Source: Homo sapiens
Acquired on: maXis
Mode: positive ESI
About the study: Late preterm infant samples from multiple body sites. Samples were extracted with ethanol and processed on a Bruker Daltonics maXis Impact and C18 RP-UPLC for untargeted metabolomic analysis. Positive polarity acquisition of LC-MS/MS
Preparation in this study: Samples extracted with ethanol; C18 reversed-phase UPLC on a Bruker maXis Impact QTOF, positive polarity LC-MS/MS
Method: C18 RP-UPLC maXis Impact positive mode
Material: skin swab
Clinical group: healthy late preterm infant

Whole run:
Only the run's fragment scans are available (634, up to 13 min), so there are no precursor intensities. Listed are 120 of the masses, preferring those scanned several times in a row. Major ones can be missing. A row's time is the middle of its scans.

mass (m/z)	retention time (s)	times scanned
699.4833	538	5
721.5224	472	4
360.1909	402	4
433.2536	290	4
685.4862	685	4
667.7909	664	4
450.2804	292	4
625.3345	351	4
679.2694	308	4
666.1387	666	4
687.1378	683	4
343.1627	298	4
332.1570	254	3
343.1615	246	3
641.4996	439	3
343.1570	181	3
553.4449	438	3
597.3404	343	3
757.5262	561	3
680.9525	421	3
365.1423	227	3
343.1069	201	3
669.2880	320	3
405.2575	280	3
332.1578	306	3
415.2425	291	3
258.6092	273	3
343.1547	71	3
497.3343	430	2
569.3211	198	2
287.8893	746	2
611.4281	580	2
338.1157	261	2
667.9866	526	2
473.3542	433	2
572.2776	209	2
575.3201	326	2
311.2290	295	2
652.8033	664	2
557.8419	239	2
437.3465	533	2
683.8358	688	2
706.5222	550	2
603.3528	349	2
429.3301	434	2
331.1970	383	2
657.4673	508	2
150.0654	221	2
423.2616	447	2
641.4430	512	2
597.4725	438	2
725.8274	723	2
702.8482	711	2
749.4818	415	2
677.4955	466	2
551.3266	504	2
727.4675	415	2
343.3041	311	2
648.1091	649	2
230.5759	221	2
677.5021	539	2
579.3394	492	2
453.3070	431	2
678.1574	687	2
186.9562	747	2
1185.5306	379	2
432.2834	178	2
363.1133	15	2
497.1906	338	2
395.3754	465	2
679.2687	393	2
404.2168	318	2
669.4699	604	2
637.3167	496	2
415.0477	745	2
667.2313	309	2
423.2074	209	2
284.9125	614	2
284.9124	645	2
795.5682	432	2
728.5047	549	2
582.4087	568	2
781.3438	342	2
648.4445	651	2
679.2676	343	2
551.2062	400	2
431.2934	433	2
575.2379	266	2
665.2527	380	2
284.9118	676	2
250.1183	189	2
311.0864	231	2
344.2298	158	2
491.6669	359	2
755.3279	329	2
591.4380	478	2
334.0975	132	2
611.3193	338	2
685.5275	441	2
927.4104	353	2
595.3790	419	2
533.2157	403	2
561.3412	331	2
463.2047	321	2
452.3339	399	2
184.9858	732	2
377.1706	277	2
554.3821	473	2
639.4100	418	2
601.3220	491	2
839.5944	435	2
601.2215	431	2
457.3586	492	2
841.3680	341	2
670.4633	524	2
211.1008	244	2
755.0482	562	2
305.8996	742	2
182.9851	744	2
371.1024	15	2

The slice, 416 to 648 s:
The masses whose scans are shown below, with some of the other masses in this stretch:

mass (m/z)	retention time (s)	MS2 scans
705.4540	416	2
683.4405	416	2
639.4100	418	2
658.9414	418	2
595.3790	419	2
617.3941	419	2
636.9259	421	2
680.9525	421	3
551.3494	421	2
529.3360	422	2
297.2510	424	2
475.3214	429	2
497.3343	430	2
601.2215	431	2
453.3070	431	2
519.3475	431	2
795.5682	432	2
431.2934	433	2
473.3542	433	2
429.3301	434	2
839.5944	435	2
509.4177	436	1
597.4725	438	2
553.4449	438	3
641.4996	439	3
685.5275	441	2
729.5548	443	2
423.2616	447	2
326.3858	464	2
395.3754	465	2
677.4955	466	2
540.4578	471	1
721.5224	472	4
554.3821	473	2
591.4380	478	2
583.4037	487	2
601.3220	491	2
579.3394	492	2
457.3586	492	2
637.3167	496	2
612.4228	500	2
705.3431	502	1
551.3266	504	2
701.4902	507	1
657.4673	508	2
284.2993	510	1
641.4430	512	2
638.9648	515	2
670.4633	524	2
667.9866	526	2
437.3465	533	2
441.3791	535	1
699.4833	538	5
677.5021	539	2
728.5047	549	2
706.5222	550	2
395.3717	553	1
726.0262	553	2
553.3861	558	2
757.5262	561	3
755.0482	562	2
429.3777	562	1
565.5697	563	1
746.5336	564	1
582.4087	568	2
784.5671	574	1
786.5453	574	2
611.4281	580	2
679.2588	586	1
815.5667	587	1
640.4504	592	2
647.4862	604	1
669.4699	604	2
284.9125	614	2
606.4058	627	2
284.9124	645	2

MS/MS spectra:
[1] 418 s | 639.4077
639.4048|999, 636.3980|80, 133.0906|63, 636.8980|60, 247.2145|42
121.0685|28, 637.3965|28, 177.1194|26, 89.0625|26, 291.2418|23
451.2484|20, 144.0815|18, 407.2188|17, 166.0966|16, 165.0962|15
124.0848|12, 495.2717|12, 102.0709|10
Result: Ion formula probably C33H60NaO10+. A better scan would help confirm this.

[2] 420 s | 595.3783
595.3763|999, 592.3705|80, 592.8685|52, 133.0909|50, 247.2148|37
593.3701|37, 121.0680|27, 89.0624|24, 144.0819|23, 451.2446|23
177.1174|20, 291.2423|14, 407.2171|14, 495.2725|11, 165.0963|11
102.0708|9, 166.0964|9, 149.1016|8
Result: Ion formula probably C31H56NaO9+. A better scan would help confirm this.

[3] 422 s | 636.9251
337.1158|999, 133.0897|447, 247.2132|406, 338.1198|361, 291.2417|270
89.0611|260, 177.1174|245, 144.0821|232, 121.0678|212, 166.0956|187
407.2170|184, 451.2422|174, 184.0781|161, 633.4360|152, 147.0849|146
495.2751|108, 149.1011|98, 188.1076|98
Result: Fragments with one fitting formula: 89.0611 C4H9O2+. Commonly read as 89.0611 (polyethylene glycol unit), though other structures fit.

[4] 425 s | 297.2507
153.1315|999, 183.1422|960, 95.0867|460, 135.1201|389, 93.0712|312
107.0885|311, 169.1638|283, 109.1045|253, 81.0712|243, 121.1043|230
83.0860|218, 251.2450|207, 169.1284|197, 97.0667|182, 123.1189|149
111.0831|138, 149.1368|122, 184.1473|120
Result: Mass differences fit CH2O2 to 251.2450. Fragments with one fitting formula: 97.0667 C6H9O+, 95.0867 C7H11+, 93.0712 C7H9+, 83.0860 C6H11+, 81.0712 C6H9+.

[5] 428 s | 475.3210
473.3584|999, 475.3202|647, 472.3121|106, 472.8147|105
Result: Ion formula probably C27H43N2O5+. This spectrum alone may not be enough to confirm it. Much of the strong signal is not assigned to this ion.

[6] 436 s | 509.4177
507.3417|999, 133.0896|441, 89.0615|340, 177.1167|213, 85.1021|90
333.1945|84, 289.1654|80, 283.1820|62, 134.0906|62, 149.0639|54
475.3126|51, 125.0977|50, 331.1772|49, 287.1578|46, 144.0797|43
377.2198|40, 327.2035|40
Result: Fragments with one fitting formula: 89.0615 C4H9O2+, 85.1021 C6H13+. Commonly read as 89.0615 (polyethylene glycol unit), though other structures fit.

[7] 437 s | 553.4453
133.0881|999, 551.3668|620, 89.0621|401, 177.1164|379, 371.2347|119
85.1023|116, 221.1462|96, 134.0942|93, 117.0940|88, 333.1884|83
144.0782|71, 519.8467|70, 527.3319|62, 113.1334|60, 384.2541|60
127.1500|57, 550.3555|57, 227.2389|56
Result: Ion formula probably C28H61N2O8+. Another ion of the same compound would help confirm this. (p = 0.78).
Peaks: 85.1023 = C6H13+ | 113.1334 = C8H17+ | 127.1500 = C9H19+ | 227.2389 = C15H31O+

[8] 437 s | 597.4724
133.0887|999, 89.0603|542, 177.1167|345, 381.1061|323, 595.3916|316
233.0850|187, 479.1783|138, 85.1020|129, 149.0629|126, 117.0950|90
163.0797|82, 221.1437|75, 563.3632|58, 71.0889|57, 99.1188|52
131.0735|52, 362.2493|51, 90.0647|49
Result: Fragments with one fitting formula: 99.1188 C7H15+, 89.0603 C4H9O2+, 85.1020 C6H13+. Commonly read as 89.0603 (polyethylene glycol unit), though other structures fit.

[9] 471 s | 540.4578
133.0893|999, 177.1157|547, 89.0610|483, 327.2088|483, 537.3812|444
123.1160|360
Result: Ion formula probably C32H62NO5+. A better scan would help confirm this. (p = 0.68).
Peaks: 123.1160 = C9H15+

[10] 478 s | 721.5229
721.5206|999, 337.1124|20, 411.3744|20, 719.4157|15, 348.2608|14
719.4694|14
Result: Ion formula probably C40H74NaO9+. Another ion of the same compound would help confirm this.

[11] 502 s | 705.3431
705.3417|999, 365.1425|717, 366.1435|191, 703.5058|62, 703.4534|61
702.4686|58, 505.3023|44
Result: Unassigned.

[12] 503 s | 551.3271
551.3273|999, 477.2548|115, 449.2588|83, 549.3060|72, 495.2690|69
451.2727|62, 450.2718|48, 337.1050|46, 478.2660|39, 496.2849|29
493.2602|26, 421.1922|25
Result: Ion C33H44FN2O4+, likely [M+H]+ of C33H43FN2O4; structure open. A better scan would help confirm this. (p = 0.71).
Ranked candidates for C33H43FN2O4 [M+H]+: Cc1nc2c(cc(C3CCC(C)(C)CC3)n2C)c(-c2cc(F)c3c(c2C)CCCO3)c1C(OC(C)(C)C)C(=O)O (27%) | not listed (73%)
Peaks: 421.1922 = C25H26FN2O3+ | 477.2548 = C29H34FN2O3+ (loss of C4H10O) | 495.2690 = C29H36FN2O4+ (loss of C4H8) | 496.2849 = C30H39FNO4+ (loss of C3H5N) | 551.3273 = precursor

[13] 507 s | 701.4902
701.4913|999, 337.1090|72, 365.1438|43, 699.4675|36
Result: Ion formula probably C36H70NaO11+. A better scan would help confirm this.

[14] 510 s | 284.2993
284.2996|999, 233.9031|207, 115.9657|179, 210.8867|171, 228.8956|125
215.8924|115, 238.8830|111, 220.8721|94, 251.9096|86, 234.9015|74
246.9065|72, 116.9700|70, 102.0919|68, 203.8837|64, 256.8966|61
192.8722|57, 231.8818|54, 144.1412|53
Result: Likely inorganic or metal-containing ion. (p = 0.80)

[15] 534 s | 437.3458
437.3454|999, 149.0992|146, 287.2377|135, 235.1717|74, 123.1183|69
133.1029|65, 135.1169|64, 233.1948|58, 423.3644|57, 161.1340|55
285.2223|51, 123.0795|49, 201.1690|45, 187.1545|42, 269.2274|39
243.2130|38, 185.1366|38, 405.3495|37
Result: Ion formula C30H45O2+; adduct and structure open. (p = 0.96). Class: Prenol lipids. A better scan would help confirm this.
Peaks: 123.0795 = C8H11O+ | 123.1183 = C9H15+ | 133.1029 = C10H13+ | 135.1169 = C10H15+ | 161.1340 = C12H17+ | 235.1717 = C15H23O2+ | 243.2130 = C18H27+ | 269.2274 = C20H29+ | 285.2223 = C20H29O+ | 287.2377 = C20H31O+ | 437.3454 = precursor

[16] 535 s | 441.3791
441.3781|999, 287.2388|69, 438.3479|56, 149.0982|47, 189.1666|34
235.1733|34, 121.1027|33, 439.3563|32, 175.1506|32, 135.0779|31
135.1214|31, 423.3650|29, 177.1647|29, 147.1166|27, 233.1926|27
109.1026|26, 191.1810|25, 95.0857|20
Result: Fragments with one fitting formula: 121.1027 C9H13+, 109.1026 C8H13+.

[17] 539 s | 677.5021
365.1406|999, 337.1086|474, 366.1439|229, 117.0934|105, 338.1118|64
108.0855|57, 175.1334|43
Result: Ion formula probably C37H70N2NaO7+. A better scan would help confirm this.

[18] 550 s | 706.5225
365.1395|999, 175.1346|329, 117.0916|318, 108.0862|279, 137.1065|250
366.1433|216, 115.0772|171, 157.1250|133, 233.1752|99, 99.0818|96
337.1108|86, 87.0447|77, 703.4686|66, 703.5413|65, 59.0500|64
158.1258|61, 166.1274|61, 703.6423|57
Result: Ion formula probably C41H73NO6P+. Another ion of the same compound would help confirm this.

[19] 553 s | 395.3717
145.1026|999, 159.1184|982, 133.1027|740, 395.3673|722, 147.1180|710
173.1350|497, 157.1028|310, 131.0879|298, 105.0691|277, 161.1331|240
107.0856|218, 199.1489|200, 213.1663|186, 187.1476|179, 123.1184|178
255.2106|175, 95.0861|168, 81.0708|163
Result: Ion formula probably C29H47+. (p = 0.88).
Ranked candidates: Ikshusterol, CCC(CCC(C)C1CCC2C3C(O)C=C4CC(O)CCC4(C)C3CCC12C)C(C)C as [M+H-2H2O]+ (19%) | Stigmast-4-ene-3,6-diol, CCC(CCC(C)C1CCC2C3CC(O)C4=CC(O)CCC4(C)C3CCC12C)C(C)C as [M+H-2H2O]+ (4%) | CCC(CCC(C)C1CCC2C3C=CC4=CC=CCC4(C)C3CCC12C)C(C)C as [M+H]+ (4%) | not listed (73%)
Peaks: 81.0708 = C6H9+ | 95.0861 = C7H11+ | 105.0691 = C8H9+ | 107.0856 = C8H11+ | 123.1184 = C9H15+ | 133.1027 = C10H13+ | 145.1026 = C11H13+ | 147.1180 = C11H15+ | 157.1028 = C12H13+ | 159.1184 = C12H15+ | 161.1331 = C12H17+ | 187.1476 = C14H19+ | 199.1489 = C15H19+ | 213.1663 = C16H21+ | 255.2106 = C19H27+ | 395.3673 = precursor

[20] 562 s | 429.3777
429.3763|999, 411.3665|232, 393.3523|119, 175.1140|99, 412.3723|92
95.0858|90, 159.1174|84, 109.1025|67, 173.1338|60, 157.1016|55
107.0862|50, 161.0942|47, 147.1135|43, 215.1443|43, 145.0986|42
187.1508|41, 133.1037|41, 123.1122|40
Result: Ion formula C29H49O2+; adduct and structure open. A better scan would help confirm this. (p = 0.93).
Peaks: 95.0858 = C7H11+ | 107.0862 = C8H11+ | 109.1025 = C8H13+ | 157.1016 = C12H13+ | 159.1174 = C12H15+ | 173.1338 = C13H17+ | 175.1140 = C12H15O+ | 215.1443 = C15H19O+ | 393.3523 = C29H45+ (loss of 2 H2O) | 411.3665 = C29H47O+ (loss of H2O) | 429.3763 = precursor

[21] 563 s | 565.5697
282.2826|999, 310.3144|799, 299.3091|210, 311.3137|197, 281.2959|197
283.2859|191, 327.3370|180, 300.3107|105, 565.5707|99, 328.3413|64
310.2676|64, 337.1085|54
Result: Likely N-[2-(hexadecanoylamino)ethyl]octadecanamide, CCCCCCCCCCCCCCCCCC(=O)NCCNC(=O)CCCCCCCCCCCCCCC or a close isomer (C36H72N2O2, [M+H]+). (p = 0.72). Class: Fatty Acyls.
Peaks: 281.2959 = C18H37N2+ | 282.2826 = C18H36NO+ | 299.3091 = C18H39N2O+ | 310.3144 = C20H40NO+ | 327.3370 = C20H43N2O+ | 565.5707 = precursor

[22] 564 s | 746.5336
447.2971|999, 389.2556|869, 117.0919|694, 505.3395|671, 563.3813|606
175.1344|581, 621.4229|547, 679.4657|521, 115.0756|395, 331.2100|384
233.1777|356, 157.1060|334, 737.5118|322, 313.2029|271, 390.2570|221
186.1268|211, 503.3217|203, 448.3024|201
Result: No annotation.

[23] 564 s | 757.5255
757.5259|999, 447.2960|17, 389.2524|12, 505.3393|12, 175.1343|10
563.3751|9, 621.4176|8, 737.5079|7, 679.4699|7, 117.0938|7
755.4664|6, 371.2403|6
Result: Ion formula probably C42H75N2NaO6P+. Another ion of the same compound would help confirm this.

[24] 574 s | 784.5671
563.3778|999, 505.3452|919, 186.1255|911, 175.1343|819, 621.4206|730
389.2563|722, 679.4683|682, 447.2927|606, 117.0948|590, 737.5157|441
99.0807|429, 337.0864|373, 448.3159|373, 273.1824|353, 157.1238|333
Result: Ion formula probably C44H83NO6PS+. A better scan would help confirm this. (p = 0.61).
Peaks: 99.0807 = C6H11O+ | 157.1238 = C9H17O2+ | 175.1343 = C9H19O3+

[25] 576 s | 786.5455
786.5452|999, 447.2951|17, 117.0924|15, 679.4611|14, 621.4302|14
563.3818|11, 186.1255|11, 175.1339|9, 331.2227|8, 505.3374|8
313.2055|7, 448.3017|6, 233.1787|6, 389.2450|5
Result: Ion formula probably C44H78NNaO7P+. Another ion of the same compound would help confirm this. (p = 0.77).
Peaks: 117.0924 = C6H13O2+ | 175.1339 = C9H19O3+ | 186.1255 = C11H17NNa+ | 786.5452 = precursor

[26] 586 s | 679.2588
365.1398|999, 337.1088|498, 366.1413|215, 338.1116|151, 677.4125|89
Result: Candidate ion formulas, none certain: C33H43O15+, score 0.23.

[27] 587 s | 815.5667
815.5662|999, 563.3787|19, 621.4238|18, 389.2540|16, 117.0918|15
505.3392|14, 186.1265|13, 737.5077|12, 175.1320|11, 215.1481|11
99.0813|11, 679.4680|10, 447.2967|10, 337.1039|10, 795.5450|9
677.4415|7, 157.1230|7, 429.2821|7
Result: Ion formula probably C46H81NaO8P+. Another ion of the same compound would help confirm this. (p = 0.56).
Peaks: 99.0813 = C6H11O+ | 117.0918 = C6H13O2+ | 157.1230 = C9H17O2+ | 175.1320 = C9H19O3+ | 563.3787 = C31H57NaO5P+ | 737.5077 = C40H75NaO8P+ (loss of C6H6) | 815.5662 = precursor

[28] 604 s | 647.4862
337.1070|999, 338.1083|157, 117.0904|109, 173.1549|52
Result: Ion formula probably C37H68NaO7+. Another ion of the same compound would help confirm this.

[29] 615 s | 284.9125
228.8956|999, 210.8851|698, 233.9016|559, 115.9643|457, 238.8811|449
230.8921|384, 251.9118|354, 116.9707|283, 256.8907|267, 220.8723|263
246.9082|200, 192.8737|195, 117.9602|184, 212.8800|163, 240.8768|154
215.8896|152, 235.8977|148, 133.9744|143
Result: Likely inorganic or metal-containing ion. (p = 0.80)

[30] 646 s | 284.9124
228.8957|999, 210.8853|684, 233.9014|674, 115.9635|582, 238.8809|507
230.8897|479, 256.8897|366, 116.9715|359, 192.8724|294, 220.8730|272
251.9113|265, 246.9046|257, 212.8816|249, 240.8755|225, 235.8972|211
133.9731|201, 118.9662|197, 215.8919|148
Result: Likely inorganic or metal-containing ion. (p = 0.80)

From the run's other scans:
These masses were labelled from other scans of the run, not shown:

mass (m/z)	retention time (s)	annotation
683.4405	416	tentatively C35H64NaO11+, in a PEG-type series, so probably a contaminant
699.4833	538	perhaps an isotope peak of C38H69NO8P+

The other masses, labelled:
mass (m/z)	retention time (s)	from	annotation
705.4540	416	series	probably an ethoxylated polymer, one of a series 44.026 Da apart in neutral mass
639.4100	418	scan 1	tentatively C33H60NaO10+
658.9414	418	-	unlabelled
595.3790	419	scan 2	tentatively C31H56NaO9+
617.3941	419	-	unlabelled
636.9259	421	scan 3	unlabelled
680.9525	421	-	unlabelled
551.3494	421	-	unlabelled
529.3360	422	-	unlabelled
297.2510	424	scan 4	unlabelled
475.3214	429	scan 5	tentatively C27H43N2O5+ (the spectrum may be mixed)
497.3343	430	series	probably an ethoxylated polymer, one of a series 44.026 Da apart in neutral mass
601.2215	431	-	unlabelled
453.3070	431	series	probably an ethoxylated polymer, one of a series 44.026 Da apart in neutral mass
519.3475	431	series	probably an ethoxylated polymer, one of a series 44.026 Da apart in neutral mass
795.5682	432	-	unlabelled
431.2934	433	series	probably an ethoxylated polymer, one of a series 44.026 Da apart in neutral mass
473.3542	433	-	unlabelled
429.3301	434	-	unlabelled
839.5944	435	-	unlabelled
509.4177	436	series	probably an ethoxylated polymer, one of a series 44.026 Da apart in neutral mass
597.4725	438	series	probably an ethoxylated polymer, one of a series 44.026 Da apart in neutral mass
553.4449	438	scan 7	tentatively C28H61N2O8+
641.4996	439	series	probably an ethoxylated polymer, one of a series 44.026 Da apart in neutral mass
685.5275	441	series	probably an ethoxylated polymer, one of a series 44.026 Da apart in neutral mass
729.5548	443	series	probably an ethoxylated polymer, one of a series 44.026 Da apart in neutral mass
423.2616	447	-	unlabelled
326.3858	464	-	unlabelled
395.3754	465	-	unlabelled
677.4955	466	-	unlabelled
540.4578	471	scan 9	tentatively C32H62NO5+
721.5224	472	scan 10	tentatively C40H74NaO9+
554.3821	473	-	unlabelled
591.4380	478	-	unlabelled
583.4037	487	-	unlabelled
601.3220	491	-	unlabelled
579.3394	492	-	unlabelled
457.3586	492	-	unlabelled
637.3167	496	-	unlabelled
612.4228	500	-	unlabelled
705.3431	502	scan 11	unlabelled
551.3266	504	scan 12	probably C33H43FN2O4 [M+H]+
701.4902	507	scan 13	tentatively C36H70NaO11+
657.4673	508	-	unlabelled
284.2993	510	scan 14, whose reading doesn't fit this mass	unlabelled
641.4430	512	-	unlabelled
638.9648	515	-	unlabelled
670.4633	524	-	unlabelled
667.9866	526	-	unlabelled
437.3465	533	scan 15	probably C30H45O2+
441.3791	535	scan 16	unlabelled
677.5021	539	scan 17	tentatively C37H70N2NaO7+
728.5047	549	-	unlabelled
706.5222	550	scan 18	tentatively C41H73NO6P+
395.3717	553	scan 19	tentatively C29H47+
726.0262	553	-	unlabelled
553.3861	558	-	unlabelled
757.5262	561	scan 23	tentatively C42H75N2NaO6P+
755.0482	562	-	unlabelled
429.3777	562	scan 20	probably C29H49O2+
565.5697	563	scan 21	likely N-[2-(hexadecanoylamino)ethyl]octadecanamide or an isomer, C36H72N2O2 [M+H]+, usually a lab contaminant
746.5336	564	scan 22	unlabelled
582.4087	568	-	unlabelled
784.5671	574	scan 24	tentatively C44H83NO6PS+
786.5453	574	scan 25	tentatively C44H78NNaO7P+
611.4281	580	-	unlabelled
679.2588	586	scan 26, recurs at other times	unlabelled (perhaps background, or a peak's tail)
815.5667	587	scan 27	tentatively C46H81NaO8P+
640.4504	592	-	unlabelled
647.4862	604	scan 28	tentatively C37H68NaO7+
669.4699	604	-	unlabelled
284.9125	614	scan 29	probably an inorganic or metal-containing ion
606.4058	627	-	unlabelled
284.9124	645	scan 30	probably an inorganic or metal-containing ion